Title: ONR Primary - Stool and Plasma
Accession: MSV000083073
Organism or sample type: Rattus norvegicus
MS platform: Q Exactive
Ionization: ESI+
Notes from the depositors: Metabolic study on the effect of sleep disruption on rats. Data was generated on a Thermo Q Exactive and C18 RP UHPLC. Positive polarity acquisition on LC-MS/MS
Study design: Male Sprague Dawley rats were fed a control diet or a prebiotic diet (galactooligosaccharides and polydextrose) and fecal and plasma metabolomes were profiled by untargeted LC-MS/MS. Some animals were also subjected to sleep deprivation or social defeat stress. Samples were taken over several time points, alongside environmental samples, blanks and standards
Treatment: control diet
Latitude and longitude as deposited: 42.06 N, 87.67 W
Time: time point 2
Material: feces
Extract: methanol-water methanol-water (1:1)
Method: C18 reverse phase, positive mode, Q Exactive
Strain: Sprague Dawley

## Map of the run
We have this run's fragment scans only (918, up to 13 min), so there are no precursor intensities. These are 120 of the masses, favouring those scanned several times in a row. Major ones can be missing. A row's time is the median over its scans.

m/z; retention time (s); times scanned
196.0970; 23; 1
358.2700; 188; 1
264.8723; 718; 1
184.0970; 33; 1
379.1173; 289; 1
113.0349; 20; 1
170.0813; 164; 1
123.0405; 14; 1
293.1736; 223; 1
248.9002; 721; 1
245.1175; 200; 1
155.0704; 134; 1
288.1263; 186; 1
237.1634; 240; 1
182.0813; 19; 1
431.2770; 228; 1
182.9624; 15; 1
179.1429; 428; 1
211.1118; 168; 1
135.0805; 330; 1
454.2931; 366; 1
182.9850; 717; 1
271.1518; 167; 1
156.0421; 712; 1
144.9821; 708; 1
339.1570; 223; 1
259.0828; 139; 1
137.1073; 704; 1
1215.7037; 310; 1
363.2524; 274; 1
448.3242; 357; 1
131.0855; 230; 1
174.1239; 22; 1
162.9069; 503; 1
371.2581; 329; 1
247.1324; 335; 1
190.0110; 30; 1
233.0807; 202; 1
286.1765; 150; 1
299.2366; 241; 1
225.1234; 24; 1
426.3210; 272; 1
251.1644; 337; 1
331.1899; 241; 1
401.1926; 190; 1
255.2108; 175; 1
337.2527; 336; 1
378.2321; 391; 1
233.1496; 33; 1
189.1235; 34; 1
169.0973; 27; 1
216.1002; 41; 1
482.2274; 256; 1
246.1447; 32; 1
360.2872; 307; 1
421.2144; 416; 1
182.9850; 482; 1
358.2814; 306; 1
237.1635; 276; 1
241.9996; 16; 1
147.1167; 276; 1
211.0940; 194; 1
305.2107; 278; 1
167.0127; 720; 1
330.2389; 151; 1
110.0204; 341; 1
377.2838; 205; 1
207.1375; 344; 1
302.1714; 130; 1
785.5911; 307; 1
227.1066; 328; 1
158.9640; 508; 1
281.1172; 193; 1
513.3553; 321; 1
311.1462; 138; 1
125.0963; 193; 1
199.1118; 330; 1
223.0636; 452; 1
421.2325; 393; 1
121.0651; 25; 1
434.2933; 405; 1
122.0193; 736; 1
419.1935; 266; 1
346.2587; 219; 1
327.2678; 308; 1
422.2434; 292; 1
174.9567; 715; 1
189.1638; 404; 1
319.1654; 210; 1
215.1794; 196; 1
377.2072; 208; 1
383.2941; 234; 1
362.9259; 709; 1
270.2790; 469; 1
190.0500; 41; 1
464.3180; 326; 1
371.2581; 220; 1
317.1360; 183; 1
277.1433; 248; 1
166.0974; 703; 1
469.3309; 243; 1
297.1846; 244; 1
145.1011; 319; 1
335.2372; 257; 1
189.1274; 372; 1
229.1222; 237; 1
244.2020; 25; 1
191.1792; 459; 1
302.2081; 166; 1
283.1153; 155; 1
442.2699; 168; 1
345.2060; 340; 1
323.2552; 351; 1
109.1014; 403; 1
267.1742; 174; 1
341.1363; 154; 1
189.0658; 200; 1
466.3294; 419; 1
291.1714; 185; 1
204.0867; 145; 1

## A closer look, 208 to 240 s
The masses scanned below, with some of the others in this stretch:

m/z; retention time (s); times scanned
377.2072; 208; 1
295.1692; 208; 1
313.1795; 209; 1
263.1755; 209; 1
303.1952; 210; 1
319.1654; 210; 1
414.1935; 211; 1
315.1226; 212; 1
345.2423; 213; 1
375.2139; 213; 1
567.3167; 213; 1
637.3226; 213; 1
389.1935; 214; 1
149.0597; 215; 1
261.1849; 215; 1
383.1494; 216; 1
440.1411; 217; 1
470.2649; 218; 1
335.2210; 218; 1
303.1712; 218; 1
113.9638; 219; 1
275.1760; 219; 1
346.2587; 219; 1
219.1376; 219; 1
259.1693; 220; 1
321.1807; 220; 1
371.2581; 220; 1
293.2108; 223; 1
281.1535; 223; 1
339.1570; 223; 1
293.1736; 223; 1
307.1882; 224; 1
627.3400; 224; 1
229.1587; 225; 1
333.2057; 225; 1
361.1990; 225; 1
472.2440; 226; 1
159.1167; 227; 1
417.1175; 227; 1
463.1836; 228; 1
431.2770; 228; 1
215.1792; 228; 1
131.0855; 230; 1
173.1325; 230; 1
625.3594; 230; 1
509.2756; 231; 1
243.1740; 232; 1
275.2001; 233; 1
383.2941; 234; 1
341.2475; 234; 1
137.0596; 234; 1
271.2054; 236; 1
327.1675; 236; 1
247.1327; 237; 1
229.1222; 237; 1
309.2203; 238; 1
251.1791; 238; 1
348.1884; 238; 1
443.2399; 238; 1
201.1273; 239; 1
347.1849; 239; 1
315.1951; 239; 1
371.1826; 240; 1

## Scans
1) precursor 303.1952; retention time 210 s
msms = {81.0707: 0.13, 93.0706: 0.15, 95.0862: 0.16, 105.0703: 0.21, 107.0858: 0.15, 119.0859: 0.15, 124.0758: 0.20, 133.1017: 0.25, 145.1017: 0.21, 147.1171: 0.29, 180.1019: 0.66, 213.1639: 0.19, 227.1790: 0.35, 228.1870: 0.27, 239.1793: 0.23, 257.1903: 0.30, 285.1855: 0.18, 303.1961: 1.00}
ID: Composition C19H27O3+; not identified further.
Peak formulas, by exact mass:
- 81.0707 C6H9+
- 93.0706 C7H9+
- 95.0862 C7H11+
- 105.0703 C8H9+
- 107.0858 C8H11+
- 119.0859 C9H11+
- 133.1017 C10H13+
- 145.1017 C11H13+
- 147.1171 C11H15+
- 213.1639 C16H21+
- 228.1870 C17H24+•
- 239.1793 C18H23+
- 257.1903 C18H25O+
- 285.1855 C19H25O2+
- 303.1961 C19H27O3+ (precursor)

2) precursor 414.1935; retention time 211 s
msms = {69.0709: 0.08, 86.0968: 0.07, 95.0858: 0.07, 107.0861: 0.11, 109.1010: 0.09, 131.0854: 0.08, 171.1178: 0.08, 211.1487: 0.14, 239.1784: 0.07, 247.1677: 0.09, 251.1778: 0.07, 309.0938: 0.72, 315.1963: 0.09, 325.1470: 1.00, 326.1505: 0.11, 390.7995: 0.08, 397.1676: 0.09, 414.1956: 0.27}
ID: Small ions: 171.1178 C13H15+, 131.0854 C10H11+, 109.1010 C8H13+, 107.0861 C8H11+, 95.0858 C7H11+, 86.0968 C5H12N+. No confident formula. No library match.

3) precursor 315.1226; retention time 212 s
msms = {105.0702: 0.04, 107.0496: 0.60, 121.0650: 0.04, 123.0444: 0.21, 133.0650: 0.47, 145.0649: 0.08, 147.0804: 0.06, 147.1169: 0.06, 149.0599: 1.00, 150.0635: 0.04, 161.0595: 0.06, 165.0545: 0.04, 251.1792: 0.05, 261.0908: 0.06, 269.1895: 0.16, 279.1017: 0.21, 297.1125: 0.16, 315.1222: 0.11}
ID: Likely formula C18H18O5 ([M+H]+, ion C18H19O5+).
Chance of each structure for C18H18O5 [M+H]+:
- 4-Hydroxyenterolactone, O=C1OCC(Cc2cccc(O)c2)C1Cc1ccc(O)c(O)c1 (0.23)
- 4'-Hydroxyenterolactone, O=C1OCC(Cc2ccc(O)c(O)c2)C1Cc1cccc(O)c1 (0.20)
- 5-Hydroxyenterolactone, O=C1OCC(Cc2cccc(O)c2)C1Cc1cc(O)cc(O)c1 (0.06)
- 2'-Hydroxyenterolactone, O=C1OCC(Cc2cccc(O)c2O)C1Cc1cccc(O)c1 (0.05)
- not listed (0.46)
Peak formulas, by exact mass:
- 105.0702 C8H9+
- 107.0496 C7H7O+
- 121.0650 C8H9O+
- 123.0444 C7H7O2+
- 133.0650 C9H9O+
- 145.0649 C10H9O+
- 147.0804 C10H11O+
- 147.1169 C11H15+
- 149.0599 C9H9O2+
- 161.0595 C10H9O2+
- 165.0545 C9H9O3+
- 261.0908 C18H13O2+
- 279.1017 C18H15O3+
- 297.1125 C18H17O4+
- 315.1222 C18H19O5+ (precursor)

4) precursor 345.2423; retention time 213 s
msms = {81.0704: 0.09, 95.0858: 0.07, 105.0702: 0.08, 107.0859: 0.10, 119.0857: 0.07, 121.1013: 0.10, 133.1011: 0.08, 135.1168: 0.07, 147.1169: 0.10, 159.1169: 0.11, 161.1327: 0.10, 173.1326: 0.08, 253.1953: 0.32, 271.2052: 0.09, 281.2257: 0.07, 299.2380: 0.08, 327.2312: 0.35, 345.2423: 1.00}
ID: Composition C22H33O3+; not identified further.
Chance of each structure:
- Dinorhyocholic acid, CC(C(=O)O)C1CCC2C3C(O)C(O)C4CC(O)CCC4(C)C3CCC12C as [M+H-2H2O]+ (0.17)
- CC1C(=O)OC2CC3C4CCC5CC6OC6CC5(C)C4CCC3(C)C21 as [M+H]+ (0.09)
- CC1C(=O)OC2CC3C4CCC5CC(O)C(O)CC5(C)C4CCC3(C)C21 as [M+H-H2O]+ (0.07)
- CC(C(=O)O)C1CCC2C3CC(=O)C45CC4CCC5(C)C3CCC12C as [M+H]+ (0.04)
- CC1C(=O)OC2CC3C4CCC5CC(=O)CCC5(C)C4CCC3(C)C21 as [M+H]+ (0.04)
- not listed (0.59)
Peak formulas, by exact mass:
- 81.0704 C6H9+
- 95.0858 C7H11+
- 105.0702 C8H9+
- 107.0859 C8H11+
- 119.0857 C9H11+
- 121.1013 C9H13+
- 133.1011 C10H13+
- 135.1168 C10H15+
- 147.1169 C11H15+
- 159.1169 C12H15+
- 161.1327 C12H17+
- 173.1326 C13H17+
- 253.1953 C19H25+
- 299.2380 C21H31O+
- 345.2423 C22H33O3+ (precursor)

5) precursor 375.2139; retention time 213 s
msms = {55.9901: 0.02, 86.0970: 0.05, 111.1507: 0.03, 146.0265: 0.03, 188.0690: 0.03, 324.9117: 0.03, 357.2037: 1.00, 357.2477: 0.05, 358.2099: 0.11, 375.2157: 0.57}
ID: Tentatively Prostaglandin E2, CCCCCC(O)C=CC1C(O)CC(=O)C1CC=CCCCC(=O)O or a related isomer (C20H32O5, [M+Na]+).
Chance of each structure for C20H32O5 [M+Na]+:
- Prostaglandin E2, CCCCCC(O)C=CC1C(O)CC(=O)C1CC=CCCCC(=O)O (0.42)
- PGI2, CCCCCC(O)C=CC1C(O)CC2OC(=CCCCC(=O)O)CC21 (0.28)
- Prostaglandin H2, CCCCCC(O)C=CC1C2CC(OO2)C1CC=CCCCC(=O)O (0.10)
- not listed (0.20)
Peak formulas, by exact mass:
- 357.2037 C20H30NaO4+
- 375.2157 C20H32NaO5+ (precursor)

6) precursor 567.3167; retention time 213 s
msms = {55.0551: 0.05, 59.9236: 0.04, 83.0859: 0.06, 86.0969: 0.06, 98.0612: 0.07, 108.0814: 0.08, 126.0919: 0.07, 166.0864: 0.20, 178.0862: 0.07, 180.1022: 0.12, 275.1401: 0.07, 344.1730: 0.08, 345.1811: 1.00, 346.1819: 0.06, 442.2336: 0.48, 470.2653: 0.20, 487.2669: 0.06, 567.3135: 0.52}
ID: Small ions: 126.0919 C7H12NO+, 108.0814 C7H10N+, 86.0969 C5H12N+, 83.0859 C6H11+. No confident formula. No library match.

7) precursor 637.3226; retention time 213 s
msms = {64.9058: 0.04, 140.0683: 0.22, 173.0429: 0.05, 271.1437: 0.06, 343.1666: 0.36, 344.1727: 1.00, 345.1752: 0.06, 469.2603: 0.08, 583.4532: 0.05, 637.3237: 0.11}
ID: Ion formula probably C34H45N4O8+. This ion alone may not settle the call.

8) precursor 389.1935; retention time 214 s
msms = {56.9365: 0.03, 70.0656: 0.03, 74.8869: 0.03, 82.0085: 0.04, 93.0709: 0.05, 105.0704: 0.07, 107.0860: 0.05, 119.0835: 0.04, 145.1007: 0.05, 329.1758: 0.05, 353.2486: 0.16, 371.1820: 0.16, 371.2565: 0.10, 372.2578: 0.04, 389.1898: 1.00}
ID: Small ions: 107.0860 C8H11+, 105.0704 C8H9+, 70.0656 C4H8N+. No confident formula. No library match.

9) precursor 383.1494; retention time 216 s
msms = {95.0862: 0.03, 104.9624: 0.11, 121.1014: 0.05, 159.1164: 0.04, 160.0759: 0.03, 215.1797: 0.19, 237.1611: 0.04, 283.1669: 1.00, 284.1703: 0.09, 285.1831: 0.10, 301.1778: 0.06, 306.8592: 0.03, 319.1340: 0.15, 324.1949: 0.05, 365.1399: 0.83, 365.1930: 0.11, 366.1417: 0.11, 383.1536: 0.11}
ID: Ion formula probably C17H28NaO6S+.
Peak formulas, by exact mass:
- 104.9624 H2NaO3S+
- 121.1014 C9H13+
- 215.1797 C16H23+
- 285.1831 C17H26NaO2+
- 301.1778 C17H26NaO3+
- 319.1340 C16H24NaO3S+
- 365.1399 C17H26NaO5S+
- 383.1536 C17H28NaO6S+ (precursor)

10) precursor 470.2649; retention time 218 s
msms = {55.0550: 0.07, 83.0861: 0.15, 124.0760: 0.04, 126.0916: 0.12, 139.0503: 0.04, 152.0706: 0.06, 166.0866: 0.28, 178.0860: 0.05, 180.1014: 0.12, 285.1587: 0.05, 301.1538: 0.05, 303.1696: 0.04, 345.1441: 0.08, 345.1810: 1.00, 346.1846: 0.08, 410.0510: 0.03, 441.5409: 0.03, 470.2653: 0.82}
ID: Ion formula probably C26H36N3O5+. May be an in-source fragment.
Peak formulas, by exact mass:
- 55.0550 C4H7+
- 83.0861 C6H11+
- 124.0760 C7H10NO+
- 126.0916 C7H12NO+
- 152.0706 C8H10NO2+
- 166.0866 C9H12NO2+
- 178.0860 C10H12NO2+
- 345.1810 C19H25N2O4+
- 470.2653 C26H36N3O5+ (precursor)

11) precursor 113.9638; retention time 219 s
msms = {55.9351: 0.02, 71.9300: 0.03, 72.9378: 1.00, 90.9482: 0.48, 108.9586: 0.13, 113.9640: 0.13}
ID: Reads as iron adduct ion (FeC2H4NO+).

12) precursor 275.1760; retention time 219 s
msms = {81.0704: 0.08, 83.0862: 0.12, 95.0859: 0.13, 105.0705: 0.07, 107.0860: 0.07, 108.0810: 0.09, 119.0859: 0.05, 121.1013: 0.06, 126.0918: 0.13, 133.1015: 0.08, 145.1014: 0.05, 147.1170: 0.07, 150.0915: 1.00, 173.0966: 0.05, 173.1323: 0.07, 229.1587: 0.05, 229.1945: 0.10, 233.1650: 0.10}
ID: Small ions: 150.0915 C9H12NO+, 147.1170 C11H15+, 145.1014 C11H13+, 133.1015 C10H13+, 126.0918 C7H12NO+, 121.1013 C9H13+, 119.0859 C9H11+, 108.0810 C7H10N+, 107.0860 C8H11+, 105.0705 C8H9+, 95.0859 C7H11+, 83.0862 C6H11+, 81.0704 C6H9+. Tentative formulas, best first: C16H23N2O2+, score 0.17. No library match.

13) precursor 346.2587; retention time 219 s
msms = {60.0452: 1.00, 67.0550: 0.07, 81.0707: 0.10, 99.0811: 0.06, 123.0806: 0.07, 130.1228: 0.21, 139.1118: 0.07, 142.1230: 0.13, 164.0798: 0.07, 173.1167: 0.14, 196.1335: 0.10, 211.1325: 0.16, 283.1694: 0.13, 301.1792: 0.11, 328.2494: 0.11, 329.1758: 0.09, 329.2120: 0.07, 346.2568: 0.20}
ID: Ion formula probably C18H36NO5+. This spectrum alone may not be enough to confirm it.
Peak formulas, by exact mass:
- 67.0550 C5H7+
- 81.0707 C6H9+
- 99.0811 C6H11O+
- 123.0806 C8H11O+
- 139.1118 C9H15O+
- 328.2494 C18H34NO4+
- 346.2568 C18H36NO5+ (precursor)

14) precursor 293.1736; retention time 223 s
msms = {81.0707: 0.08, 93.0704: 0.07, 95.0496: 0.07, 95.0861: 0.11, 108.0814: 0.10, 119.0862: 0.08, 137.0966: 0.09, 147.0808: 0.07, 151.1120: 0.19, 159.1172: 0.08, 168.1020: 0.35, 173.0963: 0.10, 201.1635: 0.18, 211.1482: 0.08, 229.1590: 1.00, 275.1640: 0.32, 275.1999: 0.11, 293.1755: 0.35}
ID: Ion formula probably C17H25O4+.
Peak formulas, by exact mass:
- 81.0707 C6H9+
- 93.0704 C7H9+
- 95.0496 C6H7O+
- 95.0861 C7H11+
- 119.0862 C9H11+
- 137.0966 C9H13O+
- 147.0808 C10H11O+
- 151.1120 C10H15O+
- 159.1172 C12H15+
- 173.0963 C12H13O+
- 201.1635 C15H21+
- 211.1482 C16H19+
- 229.1590 C16H21O+
- 275.1640 C17H23O3+
- 293.1755 C17H25O4+ (precursor)

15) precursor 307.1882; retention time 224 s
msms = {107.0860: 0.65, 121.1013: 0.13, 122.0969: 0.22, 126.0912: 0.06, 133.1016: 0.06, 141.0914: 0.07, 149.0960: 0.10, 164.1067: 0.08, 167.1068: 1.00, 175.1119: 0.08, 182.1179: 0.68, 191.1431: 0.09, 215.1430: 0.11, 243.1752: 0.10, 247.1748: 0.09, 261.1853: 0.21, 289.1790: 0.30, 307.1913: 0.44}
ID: Ion formula probably C18H27O4+.
Peak formulas, by exact mass:
- 107.0860 C8H11+
- 121.1013 C9H13+
- 133.1016 C10H13+
- 141.0914 C8H13O2+
- 149.0960 C10H13O+
- 167.1068 C10H15O2+
- 175.1119 C12H15O+
- 191.1431 C13H19O+
- 215.1430 C15H19O+
- 243.1752 C17H23O+
- 261.1853 C17H25O2+
- 307.1913 C18H27O4+ (precursor)

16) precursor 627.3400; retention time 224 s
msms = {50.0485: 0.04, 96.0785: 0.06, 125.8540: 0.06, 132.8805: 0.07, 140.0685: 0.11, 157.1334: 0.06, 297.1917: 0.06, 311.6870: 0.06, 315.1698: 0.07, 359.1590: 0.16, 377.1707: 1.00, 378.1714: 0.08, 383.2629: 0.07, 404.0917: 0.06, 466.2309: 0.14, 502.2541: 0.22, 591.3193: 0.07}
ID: Ion formula probably C33H47N4O8+.
Peak formulas, by exact mass:
- 157.1334 C8H17N2O+
- 297.1917 C13H29O7+
- 359.1590 C16H25NO8+•
- 377.1707 C19H25N2O6+
- 466.2309 C23H34N2O8+•
- 591.3193 C33H43N4O6+

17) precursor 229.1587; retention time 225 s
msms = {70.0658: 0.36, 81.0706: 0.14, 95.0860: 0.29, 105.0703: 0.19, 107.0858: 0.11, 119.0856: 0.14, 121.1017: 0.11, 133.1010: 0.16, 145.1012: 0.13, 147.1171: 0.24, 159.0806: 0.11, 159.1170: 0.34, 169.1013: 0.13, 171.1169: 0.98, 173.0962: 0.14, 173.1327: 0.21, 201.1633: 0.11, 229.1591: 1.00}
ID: Mass differences fit CO to 201.1633, C4H8 to 173.0962. Small ions: 173.1327 C13H17+, 171.1169 C13H15+, 169.1013 C13H13+, 159.1170 C12H15+, 147.1171 C11H15+, 145.1012 C11H13+, 133.1010 C10H13+, 121.1017 C9H13+, 119.0856 C9H11+, 107.0858 C8H11+, 105.0703 C8H9+, 95.0860 C7H11+, 81.0706 C6H9+. No confident formula. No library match.

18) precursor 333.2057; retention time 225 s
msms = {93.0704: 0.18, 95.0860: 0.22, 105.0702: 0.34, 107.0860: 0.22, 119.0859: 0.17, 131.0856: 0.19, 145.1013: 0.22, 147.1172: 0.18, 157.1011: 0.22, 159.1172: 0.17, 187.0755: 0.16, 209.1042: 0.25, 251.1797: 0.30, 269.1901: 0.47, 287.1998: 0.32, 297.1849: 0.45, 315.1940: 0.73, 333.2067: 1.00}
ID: Likely formula C20H28O4 ([M+H]+, ion C20H29O4+).
Peak formulas, by exact mass:
- 93.0704 C7H9+
- 95.0860 C7H11+
- 105.0702 C8H9+
- 107.0860 C8H11+
- 119.0859 C9H11+
- 131.0856 C10H11+
- 145.1013 C11H13+
- 147.1172 C11H15+
- 157.1011 C12H13+
- 159.1172 C12H15+
- 187.0755 C12H11O2+
- 251.1797 C19H23+
- 269.1901 C19H25O+
- 297.1849 C20H25O2+
- 333.2067 C20H29O4+ (precursor)

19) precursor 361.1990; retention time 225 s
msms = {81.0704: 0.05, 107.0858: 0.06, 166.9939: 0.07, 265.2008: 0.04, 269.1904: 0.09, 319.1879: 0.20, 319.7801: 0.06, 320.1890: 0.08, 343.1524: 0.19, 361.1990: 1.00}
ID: Ion formula probably C19H30NaO5+. A better scan would help confirm this.

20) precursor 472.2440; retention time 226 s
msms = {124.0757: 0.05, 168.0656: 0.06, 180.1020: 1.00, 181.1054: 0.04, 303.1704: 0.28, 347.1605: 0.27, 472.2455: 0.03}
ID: Small ions: 168.0656 C8H10NO3+. Tentative formulas, best first: C25H34N3O6+, score 0.49. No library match.

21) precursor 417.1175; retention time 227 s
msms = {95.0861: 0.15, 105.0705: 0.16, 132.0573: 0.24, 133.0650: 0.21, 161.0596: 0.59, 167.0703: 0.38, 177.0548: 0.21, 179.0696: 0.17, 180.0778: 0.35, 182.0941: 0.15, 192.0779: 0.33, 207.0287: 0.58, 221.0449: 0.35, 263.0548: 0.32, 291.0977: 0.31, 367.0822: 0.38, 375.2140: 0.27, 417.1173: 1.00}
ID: Tentatively Cleomiscosin C, COc1cc(C2Oc3c(OC)cc4ccc(=O)oc4c3OC2CO)cc(OC)c1O or a related isomer (C21H20O9, [M+H]+).
Chance of each structure for C21H20O9 [M+H]+:
- Cleomiscosin C, COc1cc(C2Oc3c(OC)cc4ccc(=O)oc4c3OC2CO)cc(OC)c1O (0.36)
- Clemiscosin D, COc1cc(C2Oc3c(c(OC)cc4ccc(=O)oc34)OC2CO)cc(OC)c1O (0.15)
- Aleuritin, COc1cc(C2Oc3c(OC)cc4oc(=O)ccc4c3OC2CO)cc(OC)c1O (0.13)
- COc1cc2ccc(=O)oc2c2c1OC(CO)C(c1ccc(O)c(OC)c1OC)O2 (0.04)
- not listed (0.32)
Peak formulas, by exact mass:
- 95.0861 C7H11+
- 105.0705 C8H9+
- 132.0573 C9H8O+•
- 133.0650 C9H9O+
- 161.0596 C10H9O2+
- 167.0703 C9H11O3+
- 177.0548 C10H9O3+
- 180.0778 C10H12O3+•
- 182.0941 C10H14O3+•
- 192.0779 C11H12O3+•
- 207.0287 C10H7O5+
- 221.0449 C11H9O5+
- 263.0548 C13H11O6+
- 367.0822 C20H15O7+
- 417.1173 C21H21O9+ (precursor)

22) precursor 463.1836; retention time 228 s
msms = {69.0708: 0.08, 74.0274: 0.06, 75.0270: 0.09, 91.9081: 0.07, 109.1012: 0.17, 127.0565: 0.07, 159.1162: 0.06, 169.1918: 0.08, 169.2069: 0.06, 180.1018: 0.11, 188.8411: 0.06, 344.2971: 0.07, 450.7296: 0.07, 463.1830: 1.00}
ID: Ion formula probably C24H28N2NaO6+. A better scan would help confirm this.

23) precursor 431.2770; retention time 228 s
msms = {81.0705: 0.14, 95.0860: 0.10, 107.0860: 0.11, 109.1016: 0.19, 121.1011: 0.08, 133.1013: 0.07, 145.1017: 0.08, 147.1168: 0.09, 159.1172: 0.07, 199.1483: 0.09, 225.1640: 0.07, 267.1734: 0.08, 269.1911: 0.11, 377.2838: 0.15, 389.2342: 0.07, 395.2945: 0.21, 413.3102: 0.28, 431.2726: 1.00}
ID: Small ions: 159.1172 C12H15+, 147.1168 C11H15+, 145.1017 C11H13+, 133.1013 C10H13+, 121.1011 C9H13+, 109.1016 C8H13+, 107.0860 C8H11+, 95.0860 C7H11+, 81.0705 C6H9+. No confident formula. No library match.

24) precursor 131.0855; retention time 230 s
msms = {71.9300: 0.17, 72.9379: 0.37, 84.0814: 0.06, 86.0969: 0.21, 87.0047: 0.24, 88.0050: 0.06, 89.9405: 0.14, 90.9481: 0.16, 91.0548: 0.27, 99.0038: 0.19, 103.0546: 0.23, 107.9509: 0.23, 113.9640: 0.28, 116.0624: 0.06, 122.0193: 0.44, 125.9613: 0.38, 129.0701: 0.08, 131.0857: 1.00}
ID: Mass differences fit C2H4 to 103.0546. Small ions: 129.0701 C10H9+, 103.0546 C8H7+, 91.0548 C7H7+. No confident formula. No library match.

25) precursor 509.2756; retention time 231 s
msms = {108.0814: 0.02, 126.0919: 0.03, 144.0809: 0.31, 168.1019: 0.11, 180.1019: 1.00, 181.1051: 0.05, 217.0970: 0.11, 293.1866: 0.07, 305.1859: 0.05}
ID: Ion formula probably C28H37N4O5+. This ion alone may not settle the call.
Peak formulas, by exact mass:
- 144.0809 C10H10N+
- 168.1019 C9H14NO2+
- 180.1019 C10H14NO2+
- 217.0970 C12H13N2O2+
- 293.1866 C16H25N2O3+
- 305.1859 C17H25N2O3+

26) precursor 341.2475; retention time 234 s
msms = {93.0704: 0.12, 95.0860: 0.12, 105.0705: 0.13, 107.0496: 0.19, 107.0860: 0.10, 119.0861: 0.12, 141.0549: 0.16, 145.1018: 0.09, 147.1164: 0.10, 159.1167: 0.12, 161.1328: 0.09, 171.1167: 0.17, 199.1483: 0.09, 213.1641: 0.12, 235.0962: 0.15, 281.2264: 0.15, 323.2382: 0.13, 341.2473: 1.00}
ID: Tentatively Nor-3k, 7a-COOH, CC(CC(=O)O)C1CCC2C3C(O)CC4CC(=O)CCC4(C)C3CCC12C or a related isomer (C23H36O4, [M+H-2H2O]+). Class: Steroids and steroid derivatives.
Chance of each structure for C23H36O4 [M+H-2H2O]+:
- Nor-3k, 7a-COOH, CC(CC(=O)O)C1CCC2C3C(O)CC4CC(=O)CCC4(C)C3CCC12C (0.39)
- CC(CC(=O)O)C1CCC2C3C=CC4CC(O)CCC4(C)C3CC(O)C12C (0.08)
- CC(CC(=O)O)C1CCC2C3CC(O)C4CC(=O)CCC4(C)C3CCC12C (0.05)
- not listed (0.48)
Peak formulas, by exact mass:
- 93.0704 C7H9+
- 95.0860 C7H11+
- 105.0705 C8H9+
- 107.0496 C7H7O+
- 107.0860 C8H11+
- 119.0861 C9H11+
- 145.1018 C11H13+
- 147.1164 C11H15+
- 159.1167 C12H15+
- 161.1328 C12H17+
- 171.1167 C13H15+
- 199.1483 C15H19+
- 213.1641 C16H21+
- 281.2264 C21H29+
- 323.2382 C23H31O+
- 341.2473 C23H33O2+ (precursor)

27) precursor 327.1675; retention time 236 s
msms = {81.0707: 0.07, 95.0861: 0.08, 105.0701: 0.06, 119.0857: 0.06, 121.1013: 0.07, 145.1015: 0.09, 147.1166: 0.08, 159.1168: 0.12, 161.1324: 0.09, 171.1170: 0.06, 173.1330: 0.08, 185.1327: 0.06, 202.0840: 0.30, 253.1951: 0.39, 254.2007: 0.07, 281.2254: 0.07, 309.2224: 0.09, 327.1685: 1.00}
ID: Ion formula probably C17H24N2NaO3+. A better scan would help confirm this.
Peak formulas, by exact mass:
- 81.0707 C6H9+
- 95.0861 C7H11+
- 105.0701 C8H9+
- 119.0857 C9H11+
- 121.1013 C9H13+
- 145.1015 C11H13+
- 147.1166 C11H15+
- 159.1168 C12H15+
- 161.1324 C12H17+
- 171.1170 C13H15+
- 173.1330 C13H17+
- 185.1327 C14H17+
- 202.0840 C10H13NNaO2+
- 327.1685 C17H24N2NaO3+ (precursor)

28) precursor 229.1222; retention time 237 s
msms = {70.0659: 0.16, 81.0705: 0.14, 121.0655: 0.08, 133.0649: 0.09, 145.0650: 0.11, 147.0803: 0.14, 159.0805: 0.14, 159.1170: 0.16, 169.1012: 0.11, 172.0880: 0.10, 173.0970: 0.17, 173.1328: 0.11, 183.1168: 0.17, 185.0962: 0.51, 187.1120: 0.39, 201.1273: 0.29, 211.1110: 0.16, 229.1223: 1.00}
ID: Mass differences fit CO to 201.1273, C2H2O to 187.1120, CH2O2 to 183.1168, C2H4O2 to 169.1012. Small ions: 173.1328 C13H17+, 169.1012 C13H13+, 159.1170 C12H15+, 159.0805 C11H11O+, 121.0655 C8H9O+, 81.0705 C6H9+, 70.0659 C4H8N+. No confident formula. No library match.

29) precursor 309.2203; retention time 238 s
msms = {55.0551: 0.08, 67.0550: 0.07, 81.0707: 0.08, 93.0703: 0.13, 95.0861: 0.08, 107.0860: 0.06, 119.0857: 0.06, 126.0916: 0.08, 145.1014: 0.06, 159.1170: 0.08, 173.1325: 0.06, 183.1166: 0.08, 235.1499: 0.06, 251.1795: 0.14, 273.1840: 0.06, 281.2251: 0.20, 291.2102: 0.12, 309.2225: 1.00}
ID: Mass differences fit H2O to 291.2102. Small ions: 173.1325 C13H17+, 159.1170 C12H15+, 145.1014 C11H13+, 119.0857 C9H11+, 107.0860 C8H11+, 95.0861 C7H11+, 93.0703 C7H9+, 81.0707 C6H9+, 67.0550 C5H7+. No confident formula. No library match.

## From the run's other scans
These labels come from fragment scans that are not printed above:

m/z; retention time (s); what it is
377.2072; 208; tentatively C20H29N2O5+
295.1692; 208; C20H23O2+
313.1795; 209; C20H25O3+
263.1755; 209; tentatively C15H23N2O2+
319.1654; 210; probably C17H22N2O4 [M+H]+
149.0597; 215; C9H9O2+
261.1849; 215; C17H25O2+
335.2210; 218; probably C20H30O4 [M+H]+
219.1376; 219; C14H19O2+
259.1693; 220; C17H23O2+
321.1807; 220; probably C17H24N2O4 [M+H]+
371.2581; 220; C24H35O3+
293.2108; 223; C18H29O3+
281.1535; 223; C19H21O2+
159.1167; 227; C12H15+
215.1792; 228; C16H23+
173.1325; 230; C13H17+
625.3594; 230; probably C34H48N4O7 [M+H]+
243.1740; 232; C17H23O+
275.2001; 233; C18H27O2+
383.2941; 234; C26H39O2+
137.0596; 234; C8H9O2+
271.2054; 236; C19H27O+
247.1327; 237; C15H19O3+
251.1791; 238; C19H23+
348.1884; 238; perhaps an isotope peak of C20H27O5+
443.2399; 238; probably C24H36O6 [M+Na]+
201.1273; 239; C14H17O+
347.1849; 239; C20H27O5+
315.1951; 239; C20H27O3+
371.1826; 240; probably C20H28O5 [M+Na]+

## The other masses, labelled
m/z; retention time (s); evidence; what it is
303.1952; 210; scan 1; C19H27O3+
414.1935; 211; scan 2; unknown
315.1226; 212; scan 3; probably C18H18O5 [M+H]+
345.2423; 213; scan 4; C22H33O3+
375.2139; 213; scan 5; tentatively Prostaglandin E2 or an isomer, C20H32O5 [M+Na]+
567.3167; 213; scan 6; unknown
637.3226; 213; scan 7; tentatively C34H45N4O8+
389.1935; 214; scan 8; unknown
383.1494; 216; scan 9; tentatively C17H28NaO6S+
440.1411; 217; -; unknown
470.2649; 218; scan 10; tentatively C26H36N3O5+
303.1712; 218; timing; probably [M+H-H2O]+ of the molecule that gives 321.1807 (C17H24N2O4)
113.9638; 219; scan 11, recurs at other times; probably an iron adduct ion (perhaps background, or a peak's tail)
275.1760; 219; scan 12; unknown
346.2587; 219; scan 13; tentatively C18H36NO5+
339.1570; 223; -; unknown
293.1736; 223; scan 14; tentatively C17H25O4+
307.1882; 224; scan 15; tentatively C18H27O4+
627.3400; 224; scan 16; tentatively C33H47N4O8+
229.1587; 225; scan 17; unknown
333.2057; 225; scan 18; probably C20H28O4 [M+H]+
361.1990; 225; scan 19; tentatively C19H30NaO5+
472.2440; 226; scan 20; unknown
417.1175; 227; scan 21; tentatively Cleomiscosin C or an isomer, C21H20O9 [M+H]+
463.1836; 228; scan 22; tentatively C24H28N2NaO6+
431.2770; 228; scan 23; unknown
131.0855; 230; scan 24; unknown
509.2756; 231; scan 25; tentatively C28H37N4O5+
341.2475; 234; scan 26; tentatively Nor-3k, 7a-COOH or an isomer, C23H36O4 [M+H-2H2O]+
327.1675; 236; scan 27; tentatively C17H24N2NaO3+
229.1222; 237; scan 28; unknown
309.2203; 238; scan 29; unknown

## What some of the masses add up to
- At 220 s, 2 masses probably come from one molecule, C17H24N2O4: 321.1807 [M+H]+ and 303.1712 [M+H-H2O]+.